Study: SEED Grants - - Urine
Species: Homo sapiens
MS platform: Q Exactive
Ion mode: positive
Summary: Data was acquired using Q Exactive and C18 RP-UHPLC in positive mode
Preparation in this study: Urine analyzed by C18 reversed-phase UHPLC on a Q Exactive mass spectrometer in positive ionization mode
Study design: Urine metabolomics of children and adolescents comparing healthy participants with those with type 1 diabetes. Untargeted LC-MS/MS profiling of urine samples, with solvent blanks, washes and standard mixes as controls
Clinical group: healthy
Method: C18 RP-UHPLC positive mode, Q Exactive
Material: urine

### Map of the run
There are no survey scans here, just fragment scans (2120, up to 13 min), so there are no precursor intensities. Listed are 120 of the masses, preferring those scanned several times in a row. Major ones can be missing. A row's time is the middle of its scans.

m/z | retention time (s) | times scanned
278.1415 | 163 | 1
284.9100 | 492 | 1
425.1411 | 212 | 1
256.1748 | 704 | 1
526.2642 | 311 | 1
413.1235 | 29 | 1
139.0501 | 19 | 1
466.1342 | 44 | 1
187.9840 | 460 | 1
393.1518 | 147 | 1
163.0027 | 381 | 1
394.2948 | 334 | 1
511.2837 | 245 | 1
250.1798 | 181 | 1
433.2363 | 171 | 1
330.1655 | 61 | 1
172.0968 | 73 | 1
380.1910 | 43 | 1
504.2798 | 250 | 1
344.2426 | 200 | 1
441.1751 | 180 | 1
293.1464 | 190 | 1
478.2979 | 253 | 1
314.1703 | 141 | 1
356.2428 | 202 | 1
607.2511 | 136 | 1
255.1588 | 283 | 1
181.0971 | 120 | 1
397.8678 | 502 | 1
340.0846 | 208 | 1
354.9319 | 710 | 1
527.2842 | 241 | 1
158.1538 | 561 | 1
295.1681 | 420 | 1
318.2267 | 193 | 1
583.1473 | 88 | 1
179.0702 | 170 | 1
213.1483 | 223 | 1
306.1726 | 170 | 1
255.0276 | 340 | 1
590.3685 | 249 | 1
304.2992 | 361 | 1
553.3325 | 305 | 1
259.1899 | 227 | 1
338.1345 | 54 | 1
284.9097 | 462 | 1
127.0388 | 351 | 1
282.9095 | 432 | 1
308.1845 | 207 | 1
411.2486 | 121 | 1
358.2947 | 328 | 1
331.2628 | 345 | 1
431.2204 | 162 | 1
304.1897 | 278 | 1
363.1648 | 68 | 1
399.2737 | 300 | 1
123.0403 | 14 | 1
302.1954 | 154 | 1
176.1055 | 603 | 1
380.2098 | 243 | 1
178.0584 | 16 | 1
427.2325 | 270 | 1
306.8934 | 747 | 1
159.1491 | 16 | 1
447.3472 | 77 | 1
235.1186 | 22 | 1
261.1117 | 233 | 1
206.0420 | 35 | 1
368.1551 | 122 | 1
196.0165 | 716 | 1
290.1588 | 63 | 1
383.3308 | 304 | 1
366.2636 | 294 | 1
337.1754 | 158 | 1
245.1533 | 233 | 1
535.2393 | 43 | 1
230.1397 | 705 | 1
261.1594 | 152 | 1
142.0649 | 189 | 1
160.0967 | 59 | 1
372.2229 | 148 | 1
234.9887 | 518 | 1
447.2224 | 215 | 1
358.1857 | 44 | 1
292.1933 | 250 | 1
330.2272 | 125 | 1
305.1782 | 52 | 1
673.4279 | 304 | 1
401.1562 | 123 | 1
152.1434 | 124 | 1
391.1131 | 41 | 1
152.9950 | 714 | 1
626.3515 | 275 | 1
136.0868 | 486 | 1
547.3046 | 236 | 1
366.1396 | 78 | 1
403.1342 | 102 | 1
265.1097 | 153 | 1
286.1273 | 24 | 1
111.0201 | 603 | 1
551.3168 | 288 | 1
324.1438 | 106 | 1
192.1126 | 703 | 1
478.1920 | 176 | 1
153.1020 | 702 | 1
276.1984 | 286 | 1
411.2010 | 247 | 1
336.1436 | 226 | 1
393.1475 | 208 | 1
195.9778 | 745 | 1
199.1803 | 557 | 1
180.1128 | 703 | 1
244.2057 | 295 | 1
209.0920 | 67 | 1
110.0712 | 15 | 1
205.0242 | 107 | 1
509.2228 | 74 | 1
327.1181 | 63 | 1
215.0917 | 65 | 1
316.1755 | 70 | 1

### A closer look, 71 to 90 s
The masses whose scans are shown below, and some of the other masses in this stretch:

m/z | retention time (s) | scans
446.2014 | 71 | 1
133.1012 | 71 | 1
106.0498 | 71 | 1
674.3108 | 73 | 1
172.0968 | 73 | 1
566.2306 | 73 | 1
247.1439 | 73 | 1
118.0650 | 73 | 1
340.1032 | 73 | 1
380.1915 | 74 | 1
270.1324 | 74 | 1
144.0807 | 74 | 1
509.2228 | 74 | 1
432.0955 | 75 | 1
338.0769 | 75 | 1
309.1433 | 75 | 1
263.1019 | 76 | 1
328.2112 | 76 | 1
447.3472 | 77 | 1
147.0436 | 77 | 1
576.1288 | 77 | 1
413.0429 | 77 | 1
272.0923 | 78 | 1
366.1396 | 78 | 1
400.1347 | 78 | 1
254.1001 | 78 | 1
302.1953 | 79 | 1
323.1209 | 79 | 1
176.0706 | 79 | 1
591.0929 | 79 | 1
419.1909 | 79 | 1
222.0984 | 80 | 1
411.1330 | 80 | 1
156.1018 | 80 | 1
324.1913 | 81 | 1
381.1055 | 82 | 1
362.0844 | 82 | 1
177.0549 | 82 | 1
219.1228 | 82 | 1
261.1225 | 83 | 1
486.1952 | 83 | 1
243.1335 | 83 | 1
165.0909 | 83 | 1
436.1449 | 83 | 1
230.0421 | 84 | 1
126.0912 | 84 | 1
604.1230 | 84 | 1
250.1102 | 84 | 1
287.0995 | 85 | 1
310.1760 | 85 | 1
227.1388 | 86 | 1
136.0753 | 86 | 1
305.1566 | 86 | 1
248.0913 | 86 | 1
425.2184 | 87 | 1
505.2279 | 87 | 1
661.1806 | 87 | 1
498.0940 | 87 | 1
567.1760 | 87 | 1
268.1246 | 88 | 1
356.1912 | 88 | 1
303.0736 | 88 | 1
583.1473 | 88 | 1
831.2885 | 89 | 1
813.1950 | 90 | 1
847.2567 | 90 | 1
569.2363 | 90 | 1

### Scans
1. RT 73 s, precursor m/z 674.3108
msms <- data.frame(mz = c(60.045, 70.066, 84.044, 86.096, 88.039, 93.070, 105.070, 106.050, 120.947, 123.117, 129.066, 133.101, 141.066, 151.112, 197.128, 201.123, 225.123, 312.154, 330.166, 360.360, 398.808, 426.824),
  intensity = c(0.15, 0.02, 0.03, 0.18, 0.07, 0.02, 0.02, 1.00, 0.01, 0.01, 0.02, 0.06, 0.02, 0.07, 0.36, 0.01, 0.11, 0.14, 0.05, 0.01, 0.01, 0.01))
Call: Low-mass fragments fit 151.112 C10H15O+, 133.101 C10H13+, 106.050 C3H8NO3+, 88.039 C3H6NO2+, 86.096 C5H12N+, 60.045 C2H6NO+. Possible markers: 86.096 (leucine or isoleucine immonium).

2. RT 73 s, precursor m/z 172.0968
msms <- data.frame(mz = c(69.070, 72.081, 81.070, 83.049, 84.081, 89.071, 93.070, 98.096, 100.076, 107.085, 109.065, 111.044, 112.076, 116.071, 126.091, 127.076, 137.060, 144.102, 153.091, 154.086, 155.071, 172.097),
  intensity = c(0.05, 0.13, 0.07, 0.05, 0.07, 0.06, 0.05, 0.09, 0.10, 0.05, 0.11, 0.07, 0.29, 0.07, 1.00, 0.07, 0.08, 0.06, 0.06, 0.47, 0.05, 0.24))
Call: C8H14NO3+; most likely C8H13NO3 as [M+H]+. No structure assigned. Estimated probability 0.84.
Annotated peaks:
  172.097 = precursor
  155.071 = C8H11O3+ (NH3 lost)
  154.086 = C8H12NO2+ (H2O lost)
  144.102 = C7H14NO2+ (CO lost)
  137.060 = C8H9O2+ (H2O + NH3 lost)
  127.076 = C7H11O2+ (CH3NO lost)
  126.091 = C7H12NO+ (CH2O2 lost)
  116.071 = C5H10NO2+ (C3H4O lost)
  112.076 = C6H10NO+ (C2H4O2 lost)
  111.044 = C6H7O2+ (C2H7NO lost)
  109.065 = C7H9O+ (CH5NO2 lost)
  100.076 = C5H10NO+ (C3H4O2 lost)
  98.096 = C6H12N+ (C2H2O3 lost)
  93.070 = C7H9+ (CH5NO3 lost)
  84.081 = C5H10N+ (C3H4O3 lost)
  83.049 = C5H7O+ (C3H7NO2 lost)
  81.070 = C6H9+ (C2H5NO3 lost)
  72.081 = C4H10N+
  69.070 = C5H9+

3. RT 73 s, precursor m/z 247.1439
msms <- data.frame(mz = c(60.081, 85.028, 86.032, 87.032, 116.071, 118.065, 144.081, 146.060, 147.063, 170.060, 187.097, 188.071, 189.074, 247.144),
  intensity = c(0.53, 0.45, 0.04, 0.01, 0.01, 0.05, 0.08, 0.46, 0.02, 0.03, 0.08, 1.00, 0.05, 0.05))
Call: [M+H]+, C14H18N2O2, C[N+](C)(C)C(Cc1c[nH]c2ccccc12)C(=O)[O-], Hypaphorine [level 2].
Annotated peaks:
  247.144 = precursor
  188.071 = C11H10NO2+ (C3H9N lost)
  170.060 = C11H8NO+
  146.060 = C9H8NO+
  144.081 = C10H10N+
  118.065 = C8H8N+ (piece *c1c[nH]c2ccccc12)
  60.081 = C3H10N+ protonated trimethylamine

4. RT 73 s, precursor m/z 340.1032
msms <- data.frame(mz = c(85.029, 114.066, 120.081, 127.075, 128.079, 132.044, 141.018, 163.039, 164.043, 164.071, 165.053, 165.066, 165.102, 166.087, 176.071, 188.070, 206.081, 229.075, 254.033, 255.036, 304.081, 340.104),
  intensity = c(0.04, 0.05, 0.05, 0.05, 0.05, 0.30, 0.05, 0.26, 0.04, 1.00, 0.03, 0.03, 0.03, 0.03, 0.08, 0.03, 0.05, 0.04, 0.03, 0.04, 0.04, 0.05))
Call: C15H18NO8+; most likely C15H17NO8 as [M+H]+. No structure assigned. Estimated probability 0.97.
Annotated peaks:
  340.104 = precursor
  206.081 = C11H12NO3+
  176.071 = C10H10NO2+
  164.071 = C9H10NO2+
  163.039 = C9H7O3+
  141.018 = C6H5O4+
  132.044 = C8H6NO+
  127.075 = C7H11O2+
  120.081 = C8H10N+

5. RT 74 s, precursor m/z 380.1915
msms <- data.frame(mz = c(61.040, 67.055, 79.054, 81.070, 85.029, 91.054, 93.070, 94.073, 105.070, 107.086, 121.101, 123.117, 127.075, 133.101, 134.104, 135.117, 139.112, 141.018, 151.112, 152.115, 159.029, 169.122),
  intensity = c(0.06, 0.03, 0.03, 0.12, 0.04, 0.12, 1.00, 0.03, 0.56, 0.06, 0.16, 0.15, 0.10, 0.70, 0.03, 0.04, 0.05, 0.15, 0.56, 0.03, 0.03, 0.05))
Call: C16H30NO9+; most likely C16H26O9 as [M+NH4]+. No structure assigned. Estimated probability 0.95.
Annotated peaks:
  169.122 = C10H17O2+
  151.112 = C10H15O+
  141.018 = C6H5O4+
  139.112 = C9H15O+
  133.101 = C10H13+
  127.075 = C7H11O2+
  123.117 = C9H15+
  121.101 = C9H13+
  107.086 = C8H11+
  105.070 = C8H9+
  93.070 = C7H9+
  91.054 = C7H7+
  85.029 = C4H5O2+
  81.070 = C6H9+

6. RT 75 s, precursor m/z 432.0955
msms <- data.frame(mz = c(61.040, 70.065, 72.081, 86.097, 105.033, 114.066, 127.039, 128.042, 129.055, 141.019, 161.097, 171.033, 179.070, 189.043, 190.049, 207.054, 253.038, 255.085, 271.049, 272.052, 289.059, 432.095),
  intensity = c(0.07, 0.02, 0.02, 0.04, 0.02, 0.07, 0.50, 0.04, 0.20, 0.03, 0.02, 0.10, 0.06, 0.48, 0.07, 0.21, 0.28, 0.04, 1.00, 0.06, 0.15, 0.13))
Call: Low-mass fragments fit 129.055 C6H9O3+, 127.039 C6H7O3+, 114.066 C4H8N3O+.

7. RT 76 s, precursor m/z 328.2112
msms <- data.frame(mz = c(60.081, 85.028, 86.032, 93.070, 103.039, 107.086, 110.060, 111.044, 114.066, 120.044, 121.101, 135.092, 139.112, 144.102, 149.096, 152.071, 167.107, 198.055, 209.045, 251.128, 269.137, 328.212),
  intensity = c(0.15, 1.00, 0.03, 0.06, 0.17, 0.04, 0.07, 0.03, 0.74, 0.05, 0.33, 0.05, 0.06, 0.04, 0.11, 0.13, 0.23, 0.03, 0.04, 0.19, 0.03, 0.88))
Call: acylcarnitine; CAR 10:2;O; C17H29NO5; [M+H]+. Only the carbons, unsaturation and extra oxygens of the chain are known.
Annotated peaks:
  328.212 = precursor
  251.128 = C14H19O4+
  167.107 = C10H15O2+
  152.071 = C8H10NO2+
  149.096 = C10H13O+
  139.112 = C9H15O+
  121.101 = C9H13+
  120.044 = C7H6NO+
  110.060 = C6H8NO+
  103.039 = C4H7O3+
  93.070 = C7H9+
  85.028 = C4H5O2+
  60.081 = C3H10N+

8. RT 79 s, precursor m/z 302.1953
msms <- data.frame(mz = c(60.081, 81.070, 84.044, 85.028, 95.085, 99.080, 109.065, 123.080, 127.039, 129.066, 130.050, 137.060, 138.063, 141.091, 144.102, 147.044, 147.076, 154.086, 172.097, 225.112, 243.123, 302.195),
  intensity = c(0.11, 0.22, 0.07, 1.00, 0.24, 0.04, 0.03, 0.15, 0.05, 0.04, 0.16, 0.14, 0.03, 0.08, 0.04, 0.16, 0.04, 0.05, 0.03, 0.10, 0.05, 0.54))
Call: Lipid: CAR 8:1;O (C15H27NO5, [M+H]+).
Annotated peaks:
  302.195 = precursor
  243.123 = C12H19O5+ (C3H9N lost)
  225.112 = C12H17O4+
  154.086 = C8H12NO2+
  147.044 = C9H7O2+
  141.091 = C8H13O2+
  137.060 = C8H9O2+
  130.050 = C5H8NO3+
  127.039 = C6H7O3+
  123.080 = C8H11O+
  99.080 = C6H11O+
  95.085 = C7H11+
  85.028 = C4H5O2+
  84.044 = C4H6NO+
  81.070 = C6H9+
  60.081 = C3H10N+

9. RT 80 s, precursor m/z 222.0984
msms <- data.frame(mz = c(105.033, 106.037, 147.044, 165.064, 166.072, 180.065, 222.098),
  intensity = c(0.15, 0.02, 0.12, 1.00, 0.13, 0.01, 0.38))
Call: Composition C9H12N5O2+; not identified further. Estimated probability 0.93. Class: Pteridines and derivatives.
Annotated peaks:
  222.098 = precursor
  166.072 = C6H8N5O+ (C3H4O lost)
  165.064 = C6H7N5O+•

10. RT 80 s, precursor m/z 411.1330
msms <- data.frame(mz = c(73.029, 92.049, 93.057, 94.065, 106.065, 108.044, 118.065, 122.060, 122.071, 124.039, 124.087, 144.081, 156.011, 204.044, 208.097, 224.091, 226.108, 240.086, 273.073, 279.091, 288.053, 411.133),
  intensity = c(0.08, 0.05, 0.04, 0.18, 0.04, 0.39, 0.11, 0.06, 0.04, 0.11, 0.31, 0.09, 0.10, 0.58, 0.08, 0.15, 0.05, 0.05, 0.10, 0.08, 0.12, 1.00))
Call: C17H23N4O6S+; most likely C17H22N4O6S as [M+H]+. No structure assigned. Estimated probability 0.96. Class: Benzene and substituted derivatives.
Annotated peaks:
  411.133 = precursor
  288.053 = C11H14NO6S+
  279.091 = C12H15N4O2S+
  240.086 = C11H14NO5+
  226.108 = C11H16NO4+
  224.091 = C11H14NO4+
  208.097 = C11H14NO3+
  156.011 = C6H6NO2S+
  144.081 = C10H10N+
  124.087 = C6H10N3+
  124.039 = C6H6NO2+
  122.071 = C6H8N3+
  122.060 = C7H8NO+
  118.065 = C8H8N+
  108.044 = C6H6NO+
  106.065 = C7H8N+
  94.065 = C6H8N+
  92.049 = C6H6N+
  73.029 = C3H5O2+
Possible structures for C17H22N4O6S [M+H]+ (probability):
  Cc1cc(C)nc(NS(=O)(=O)c2ccc(NC3OCC(O)C(O)C3O)cc2)n1 (in silico), p=0.22
  something else, p=0.78

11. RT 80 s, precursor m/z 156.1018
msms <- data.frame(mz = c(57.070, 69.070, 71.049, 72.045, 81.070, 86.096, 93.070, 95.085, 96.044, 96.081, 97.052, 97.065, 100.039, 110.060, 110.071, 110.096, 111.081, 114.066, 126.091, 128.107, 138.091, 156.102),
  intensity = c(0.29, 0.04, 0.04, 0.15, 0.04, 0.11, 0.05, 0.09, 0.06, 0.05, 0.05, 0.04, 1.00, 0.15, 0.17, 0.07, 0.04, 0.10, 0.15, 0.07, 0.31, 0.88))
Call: Composition C8H14NO2+; not identified further. Estimated probability 1.00.
Annotated peaks:
  156.102 = precursor
  138.091 = C8H12NO+ (H2O lost)
  128.107 = C7H14NO+ (CO lost)
  126.091 = C7H12NO+ (CH2O lost)
  111.081 = C7H11O+ (CH3NO lost)
  110.096 = C7H12N+ (CH2O2 lost)
  110.060 = C6H8NO+ (C2H6O lost)
  100.039 = C4H6NO2+ (C4H8 lost)
  97.065 = C6H9O+ (C2H5NO lost)
  96.081 = C6H10N+ (C2H4O2 lost)
  96.044 = C5H6NO+ (C3H8O lost)
  95.085 = C7H11+ (CH3NO2 lost)
  93.070 = C7H9+ (CH5NO2 lost)
  86.096 = C5H12N+ (C3H2O2 lost)
  81.070 = C6H9+ (C2H5NO2 lost)
  72.045 = C3H6NO+ (C5H8O lost)
  69.070 = C5H9+ (C3H5NO2 lost)
  57.070 = C4H9+ (C4H5NO2 lost)

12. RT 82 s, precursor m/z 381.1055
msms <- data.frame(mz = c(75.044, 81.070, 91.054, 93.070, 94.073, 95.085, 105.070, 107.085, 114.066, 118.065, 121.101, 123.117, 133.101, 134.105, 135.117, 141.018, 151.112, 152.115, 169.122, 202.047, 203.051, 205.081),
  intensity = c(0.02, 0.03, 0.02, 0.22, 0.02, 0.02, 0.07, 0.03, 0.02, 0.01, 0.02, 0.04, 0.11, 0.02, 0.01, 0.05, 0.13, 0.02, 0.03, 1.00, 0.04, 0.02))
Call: Composition C18H18N2NaO6+; not identified further. Another ion of the same compound would help confirm this. Estimated probability 0.91.
Annotated peaks:
  202.047 = C9H9NNaO3+
  151.112 = C10H15O+
  141.018 = C6H5O4+
  133.101 = C10H13+
  105.070 = C8H9+
  93.070 = C7H9+

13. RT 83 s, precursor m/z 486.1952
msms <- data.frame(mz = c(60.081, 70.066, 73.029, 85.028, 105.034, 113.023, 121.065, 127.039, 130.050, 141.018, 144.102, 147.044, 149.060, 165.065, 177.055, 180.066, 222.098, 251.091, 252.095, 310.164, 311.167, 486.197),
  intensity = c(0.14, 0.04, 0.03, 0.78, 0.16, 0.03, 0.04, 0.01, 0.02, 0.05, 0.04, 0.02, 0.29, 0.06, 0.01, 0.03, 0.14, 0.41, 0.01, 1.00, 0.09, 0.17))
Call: C22H32NO11+; most likely C22H31NO11 as [M+H]+. No structure assigned. Estimated probability 0.93.
Annotated peaks:
  486.197 = precursor
  310.164 = C16H24NO5+
  251.091 = C13H15O5+
  149.060 = C9H9O2+
  144.102 = C7H14NO2+
  141.018 = C6H5O4+
  105.034 = C7H5O+
  85.028 = C4H5O2+
  60.081 = C3H10N+
Possible structures for C22H31NO11 [M+H]+ (probability):
  C[N+](C)(C)CC(CC(=O)[O-])OC(=O)CCc1cccc(OC2OC(C(=O)O)C(O)C(O)C2O)c1 (in silico), p=0.15
  C[N+](C)(C)CC(CC(=O)[O-])OC(=O)CCc1ccccc1OC1OC(C(=O)O)C(O)C(O)C1O (in silico), p=0.04
  something else, p=0.81

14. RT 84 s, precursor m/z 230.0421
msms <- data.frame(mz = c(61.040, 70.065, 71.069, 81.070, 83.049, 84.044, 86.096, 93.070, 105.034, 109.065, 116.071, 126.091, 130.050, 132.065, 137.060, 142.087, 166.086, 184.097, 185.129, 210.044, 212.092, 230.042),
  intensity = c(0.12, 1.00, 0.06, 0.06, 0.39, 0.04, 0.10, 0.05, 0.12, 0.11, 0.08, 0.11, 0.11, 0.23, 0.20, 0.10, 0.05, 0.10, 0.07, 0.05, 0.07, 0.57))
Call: Tentative composition C7H13KNO5+. Estimated probability 0.63.
Annotated peaks:
  230.042 = precursor
  132.065 = C5H10NO3+ (C2H3KO2 lost)
  130.050 = C5H8NO3+ (C2H5KO2 lost)
  116.071 = C5H10NO2+
  109.065 = C7H9O+
  105.034 = C7H5O+
  93.070 = C7H9+
  86.096 = C5H12N+
  84.044 = C4H6NO+
  83.049 = C5H7O+
  81.070 = C6H9+
  70.065 = C4H8N+

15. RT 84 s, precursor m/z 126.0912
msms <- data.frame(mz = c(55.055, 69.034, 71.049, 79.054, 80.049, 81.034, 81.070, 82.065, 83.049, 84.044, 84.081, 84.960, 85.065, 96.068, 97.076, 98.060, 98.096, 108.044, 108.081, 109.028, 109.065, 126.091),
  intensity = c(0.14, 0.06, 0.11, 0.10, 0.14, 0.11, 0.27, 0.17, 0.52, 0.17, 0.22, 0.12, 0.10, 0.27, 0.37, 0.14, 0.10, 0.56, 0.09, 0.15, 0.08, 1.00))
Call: Composition C7H12NO+; not identified further. Estimated probability 0.99.
Annotated peaks:
  126.091 = precursor
  109.065 = C7H9O+ (NH3 lost)
  108.081 = C7H10N+ (H2O lost)
  98.096 = C6H12N+ (CO lost)
  98.060 = C5H8NO+ (C2H4 lost)
  85.065 = C5H9O+ (C2H3N lost)
  84.081 = C5H10N+ (C2H2O lost)
  84.044 = C4H6NO+ (C3H6 lost)
  83.049 = C5H7O+ (C2H5N lost)
  82.065 = C5H8N+ (C2H4O lost)
  81.070 = C6H9+ (CH3NO lost)
  81.034 = C5H5O+ (C2H7N lost)
  80.049 = C5H6N+ (C2H6O lost)
  79.054 = C6H7+ (CH5NO lost)
  71.049 = C4H7O+ (C3H5N lost)
  69.034 = C4H5O+ (C3H7N lost)
  55.055 = C4H7+ (C3H5NO lost)

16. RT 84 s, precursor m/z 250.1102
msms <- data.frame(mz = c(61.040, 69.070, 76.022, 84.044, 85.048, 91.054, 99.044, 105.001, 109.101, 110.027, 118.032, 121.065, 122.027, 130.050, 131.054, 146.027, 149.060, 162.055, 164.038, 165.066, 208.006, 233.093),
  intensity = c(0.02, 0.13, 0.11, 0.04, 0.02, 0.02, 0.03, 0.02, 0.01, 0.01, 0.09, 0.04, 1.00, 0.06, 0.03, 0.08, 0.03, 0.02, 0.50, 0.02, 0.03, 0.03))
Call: C10H20NO4S+; most likely C10H19NO4S as [M+H]+. No structure assigned. Estimated probability 0.72.
Annotated peaks:
  164.038 = C5H10NO3S+ (C5H10O lost)
  146.027 = C5H8NO2S+
  130.050 = C5H8NO3+
  122.027 = C3H8NO2S+
  121.065 = C8H9O+
  118.032 = C4H8NOS+
  76.022 = C2H6NS+
  69.070 = C5H9+
Possible structures for C10H19NO4S [M+H]+ (probability):
  N-acetylfelinine*, CC(=O)NC(CSC(C)(C)CCO)C(=O)O, p=0.18
  something else, p=0.82

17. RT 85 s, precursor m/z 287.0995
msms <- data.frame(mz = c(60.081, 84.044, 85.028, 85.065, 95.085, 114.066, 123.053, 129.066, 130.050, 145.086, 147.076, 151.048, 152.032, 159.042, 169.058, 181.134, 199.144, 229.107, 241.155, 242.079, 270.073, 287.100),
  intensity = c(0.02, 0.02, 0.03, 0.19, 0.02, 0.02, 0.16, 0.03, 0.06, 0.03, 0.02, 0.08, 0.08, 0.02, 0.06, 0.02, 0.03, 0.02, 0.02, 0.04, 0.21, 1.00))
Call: [M+Na]+ of C13H16N2O4; best candidate, uncertain: Phenylacetylglutamine, NC(=O)CCC(NC(=O)Cc1ccccc1)C(=O)O. Estimated probability 0.65. Class: Carboxylic acids and derivatives.
Annotated peaks:
  287.100 = precursor
  270.073 = C13H13NNaO4+ (NH3 lost)
  242.079 = C12H13NNaO3+ (CH3NO lost)
  169.058 = C5H10N2NaO3+
  159.042 = C8H8NaO2+
  152.032 = C5H7NNaO3+
  151.048 = C5H8N2NaO2+
  147.076 = C5H11N2O3+
  145.086 = C7H13O3+
  130.050 = C5H8NO3+
  129.066 = C5H9N2O2+
  123.053 = C4H8N2NaO+
  95.085 = C7H11+
  85.065 = C5H9O+
  85.028 = C4H5O2+
  84.044 = C4H6NO+
  60.081 = C3H10N+
Possible structures for C13H16N2O4 [M+Na]+ (probability):
  Phenylacetylglutamine, NC(=O)CCC(NC(=O)Cc1ccccc1)C(=O)O, p=0.65
  something else, p=0.35

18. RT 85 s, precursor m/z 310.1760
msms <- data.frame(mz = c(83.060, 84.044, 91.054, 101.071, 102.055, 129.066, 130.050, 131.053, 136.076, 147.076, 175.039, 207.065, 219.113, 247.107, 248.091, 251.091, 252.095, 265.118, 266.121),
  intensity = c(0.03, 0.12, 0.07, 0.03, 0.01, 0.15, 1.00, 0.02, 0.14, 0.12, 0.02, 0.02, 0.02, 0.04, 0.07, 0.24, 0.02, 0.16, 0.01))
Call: Tentative composition C15H24N3O4+. Estimated probability 0.89.
Annotated peaks:
  265.118 = C13H17N2O4+ (C2H7N lost)
  147.076 = C5H11N2O3+
  136.076 = C8H10NO+
  130.050 = C5H8NO3+
  129.066 = C5H9N2O2+
  91.054 = C7H7+
  84.044 = C4H6NO+

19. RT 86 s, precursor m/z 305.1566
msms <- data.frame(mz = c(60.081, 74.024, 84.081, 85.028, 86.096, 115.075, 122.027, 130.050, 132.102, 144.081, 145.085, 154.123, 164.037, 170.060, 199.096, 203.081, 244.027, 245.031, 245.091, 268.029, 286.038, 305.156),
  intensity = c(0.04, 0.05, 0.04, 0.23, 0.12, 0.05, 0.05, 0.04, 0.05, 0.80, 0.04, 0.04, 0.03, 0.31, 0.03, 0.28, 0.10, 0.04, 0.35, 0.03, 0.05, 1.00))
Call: Low-mass fragments fit 154.123 C9H16NO+, 132.102 C6H14NO2+, 130.050 C5H8NO3+, 115.075 C6H11O2+, 86.096 C5H12N+, 85.028 C4H5O2+, 74.024 C2H4NO2+, 60.081 C3H10N+. Possible markers: 85.028 (the acylcarnitine marker).

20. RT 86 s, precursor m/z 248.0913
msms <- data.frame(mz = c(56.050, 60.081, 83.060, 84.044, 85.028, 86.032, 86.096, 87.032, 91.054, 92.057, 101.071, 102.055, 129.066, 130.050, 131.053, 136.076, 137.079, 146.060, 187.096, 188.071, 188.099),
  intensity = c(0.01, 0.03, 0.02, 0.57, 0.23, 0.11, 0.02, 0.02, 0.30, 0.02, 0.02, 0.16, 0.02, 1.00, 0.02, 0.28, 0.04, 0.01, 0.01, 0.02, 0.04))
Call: Tentatively N-Phenylacetylglutamic acid, O=C(O)CCC(NC(=O)Cc1ccccc1)C(=O)O or a related isomer (C13H15NO5, [M+H-H2O]+). Estimated probability 0.62. Class: Carboxylic acids and derivatives.
Annotated peaks:
  136.076 = C8H10NO+
  130.050 = C5H8NO3+
  102.055 = C4H8NO2+
  91.054 = C7H7+
  85.028 = C4H5O2+
  84.044 = C4H6NO+
Possible structures for C13H15NO5 [M+H-H2O]+ (probability):
  N-Phenylacetylglutamic acid, O=C(O)CCC(NC(=O)Cc1ccccc1)C(=O)O, p=0.44
  something else, p=0.56

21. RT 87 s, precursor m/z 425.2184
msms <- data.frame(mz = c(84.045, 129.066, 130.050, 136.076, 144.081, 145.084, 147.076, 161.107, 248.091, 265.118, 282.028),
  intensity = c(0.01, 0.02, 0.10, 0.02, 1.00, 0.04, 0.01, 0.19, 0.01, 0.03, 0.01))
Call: Tentative formulas, best first: C23H29N4O4+ 0.36. Low-mass fragments fit 161.107 C10H13N2+, 144.081 C10H10N+, 130.050 C5H8NO3+.

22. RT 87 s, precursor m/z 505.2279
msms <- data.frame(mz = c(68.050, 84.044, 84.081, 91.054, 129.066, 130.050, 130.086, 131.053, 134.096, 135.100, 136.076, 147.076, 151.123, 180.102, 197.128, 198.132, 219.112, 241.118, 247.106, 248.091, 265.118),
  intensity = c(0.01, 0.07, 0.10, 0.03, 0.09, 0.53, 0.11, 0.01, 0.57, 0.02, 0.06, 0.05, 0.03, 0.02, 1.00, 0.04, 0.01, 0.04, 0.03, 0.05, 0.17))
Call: Low-mass fragments fit 147.076 C5H11N2O3+, 136.076 C8H10NO+, 134.096 C9H12N+, 130.086 C6H12NO2+, 130.050 C5H8NO3+, 129.066 C5H9N2O2+, 84.081 C5H10N+, 84.044 C4H6NO+.

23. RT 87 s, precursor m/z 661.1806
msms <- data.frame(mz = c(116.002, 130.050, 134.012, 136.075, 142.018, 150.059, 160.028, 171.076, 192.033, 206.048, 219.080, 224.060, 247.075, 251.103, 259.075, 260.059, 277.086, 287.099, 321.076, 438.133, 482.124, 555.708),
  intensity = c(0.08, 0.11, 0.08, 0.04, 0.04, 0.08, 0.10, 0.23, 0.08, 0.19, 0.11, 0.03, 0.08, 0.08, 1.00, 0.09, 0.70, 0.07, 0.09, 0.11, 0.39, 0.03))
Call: Low-mass fragments fit 171.076 C7H11N2O3+, 130.050 C5H8NO3+.

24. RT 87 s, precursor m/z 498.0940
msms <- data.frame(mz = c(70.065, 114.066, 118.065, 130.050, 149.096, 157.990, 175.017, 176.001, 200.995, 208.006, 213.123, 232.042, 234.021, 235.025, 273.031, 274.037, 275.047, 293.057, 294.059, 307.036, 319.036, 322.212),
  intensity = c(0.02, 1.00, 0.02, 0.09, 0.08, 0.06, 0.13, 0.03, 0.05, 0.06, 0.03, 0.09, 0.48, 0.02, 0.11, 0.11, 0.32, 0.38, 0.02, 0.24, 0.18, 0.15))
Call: Low-mass fragments fit 149.096 C10H13O+, 130.050 C5H8NO3+, 114.066 C4H8N3O+.

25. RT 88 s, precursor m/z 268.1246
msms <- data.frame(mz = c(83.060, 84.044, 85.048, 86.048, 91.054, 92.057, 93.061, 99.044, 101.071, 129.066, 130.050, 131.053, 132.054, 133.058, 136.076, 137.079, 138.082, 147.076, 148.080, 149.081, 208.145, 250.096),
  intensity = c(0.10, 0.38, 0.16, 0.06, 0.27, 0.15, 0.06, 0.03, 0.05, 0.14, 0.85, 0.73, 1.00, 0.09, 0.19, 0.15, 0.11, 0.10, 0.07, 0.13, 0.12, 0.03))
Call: Low-mass fragments fit 101.071 C4H9N2O+, 83.060 C4H7N2+.

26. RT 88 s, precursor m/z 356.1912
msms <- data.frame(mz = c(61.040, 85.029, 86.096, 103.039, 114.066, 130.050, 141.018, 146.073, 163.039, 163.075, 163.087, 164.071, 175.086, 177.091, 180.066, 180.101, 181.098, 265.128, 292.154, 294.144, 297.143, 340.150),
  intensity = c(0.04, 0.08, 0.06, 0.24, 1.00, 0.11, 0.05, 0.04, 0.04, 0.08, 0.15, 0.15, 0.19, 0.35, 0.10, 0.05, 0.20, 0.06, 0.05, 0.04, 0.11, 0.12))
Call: Composition C14H30NO9+; not identified further. A better scan would help confirm this.

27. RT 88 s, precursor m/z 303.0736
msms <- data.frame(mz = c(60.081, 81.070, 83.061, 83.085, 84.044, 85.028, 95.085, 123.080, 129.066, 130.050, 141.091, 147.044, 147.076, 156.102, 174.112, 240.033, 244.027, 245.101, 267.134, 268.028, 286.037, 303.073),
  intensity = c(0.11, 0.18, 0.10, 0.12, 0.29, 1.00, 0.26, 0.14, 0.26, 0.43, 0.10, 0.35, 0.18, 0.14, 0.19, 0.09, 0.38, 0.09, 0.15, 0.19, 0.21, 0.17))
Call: Comes out with scan 17, and the two masses fit one molecule, C13H16N2O4, as [M+Na]+ there and [M+K]+ here. Tentatively Phenylacetylglutamine, NC(=O)CCC(NC(=O)Cc1ccccc1)C(=O)O or a related isomer (C13H16N2O4, [M+K]+). Another ion of the same compound would help confirm this. Estimated probability 0.50.
Annotated peaks:
  303.073 = precursor
  156.102 = C8H14NO2+
  147.076 = C5H11N2O3+
  147.044 = C9H7O2+
  141.091 = C8H13O2+
  130.050 = C5H8NO3+
  129.066 = C5H9N2O2+
  123.080 = C8H11O+
  95.085 = C7H11+
  85.028 = C4H5O2+
  84.044 = C4H6NO+
  83.085 = C6H11+
  83.061 = C4H7N2+
  81.070 = C6H9+
  60.081 = C3H10N+

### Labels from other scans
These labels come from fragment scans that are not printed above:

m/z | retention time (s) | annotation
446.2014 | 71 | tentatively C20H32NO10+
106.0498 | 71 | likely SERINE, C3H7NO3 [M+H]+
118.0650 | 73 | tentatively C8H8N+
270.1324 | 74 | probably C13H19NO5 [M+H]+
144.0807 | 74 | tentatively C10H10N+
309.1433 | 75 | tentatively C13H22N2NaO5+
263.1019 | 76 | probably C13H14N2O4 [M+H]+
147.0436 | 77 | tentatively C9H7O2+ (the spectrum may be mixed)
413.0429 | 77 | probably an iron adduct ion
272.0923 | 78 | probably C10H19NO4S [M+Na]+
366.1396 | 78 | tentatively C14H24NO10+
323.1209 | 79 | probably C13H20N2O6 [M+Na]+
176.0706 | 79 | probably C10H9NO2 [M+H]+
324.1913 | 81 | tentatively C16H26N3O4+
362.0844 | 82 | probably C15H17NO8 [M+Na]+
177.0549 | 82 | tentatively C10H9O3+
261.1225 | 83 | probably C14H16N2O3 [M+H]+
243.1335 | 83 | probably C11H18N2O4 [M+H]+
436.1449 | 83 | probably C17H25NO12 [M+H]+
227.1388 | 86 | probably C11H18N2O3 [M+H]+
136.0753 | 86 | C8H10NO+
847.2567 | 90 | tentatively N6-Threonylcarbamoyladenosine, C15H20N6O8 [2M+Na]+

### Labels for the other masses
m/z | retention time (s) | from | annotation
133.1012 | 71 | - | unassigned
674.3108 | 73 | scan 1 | unassigned
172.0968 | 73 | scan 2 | probably C8H13NO3 [M+H]+
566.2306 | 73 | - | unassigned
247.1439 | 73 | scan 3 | putatively Hypaphorine, C14H18N2O2 [M+H]+
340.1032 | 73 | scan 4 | probably C15H17NO8 [M+H]+
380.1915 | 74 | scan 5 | probably C16H26O9 [M+NH4]+
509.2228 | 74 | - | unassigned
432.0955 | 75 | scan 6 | unassigned
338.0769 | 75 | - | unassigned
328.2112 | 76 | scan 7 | CAR 10:2;O, C17H29NO5 [M+H]+
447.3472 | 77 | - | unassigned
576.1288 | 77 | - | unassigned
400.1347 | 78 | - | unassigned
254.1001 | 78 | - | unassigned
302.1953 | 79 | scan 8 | CAR 8:1;O, C15H27NO5 [M+H]+
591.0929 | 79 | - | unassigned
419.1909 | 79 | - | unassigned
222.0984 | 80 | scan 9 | C9H12N5O2+
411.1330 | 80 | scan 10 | probably C17H22N4O6S [M+H]+
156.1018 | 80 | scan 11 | C8H14NO2+
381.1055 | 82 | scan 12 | probably C18H18N2NaO6+
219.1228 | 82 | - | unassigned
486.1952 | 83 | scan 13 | probably C22H31NO11 [M+H]+
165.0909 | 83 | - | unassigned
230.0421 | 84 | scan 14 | tentatively C7H13KNO5+
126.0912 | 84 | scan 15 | C7H12NO+
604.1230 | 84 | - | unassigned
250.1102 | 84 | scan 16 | probably C10H19NO4S [M+H]+
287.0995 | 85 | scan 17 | tentatively Phenylacetylglutamine, C13H16N2O4 [M+Na]+
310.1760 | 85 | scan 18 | tentatively C15H24N3O4+
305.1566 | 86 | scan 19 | unassigned
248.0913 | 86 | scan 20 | tentatively N-Phenylacetylglutamic acid or an isomer, C13H15NO5 [M+H-H2O]+
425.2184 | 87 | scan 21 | unassigned
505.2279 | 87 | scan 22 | unassigned
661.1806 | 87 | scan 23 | unassigned
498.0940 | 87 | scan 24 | unassigned
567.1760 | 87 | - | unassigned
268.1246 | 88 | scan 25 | unassigned
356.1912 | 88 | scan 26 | probably C14H30NO9+
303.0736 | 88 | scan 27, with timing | probably [M+K]+ of the molecule that gives 287.0995 (tentatively Phenylacetylglutamine)
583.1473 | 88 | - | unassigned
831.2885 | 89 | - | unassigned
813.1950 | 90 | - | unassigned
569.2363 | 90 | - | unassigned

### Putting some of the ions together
- At 85 s, 2 masses probably come from one molecule, tentatively Phenylacetylglutamine (C13H16N2O4): 287.0995 [M+Na]+ and 303.0736 [M+K]+.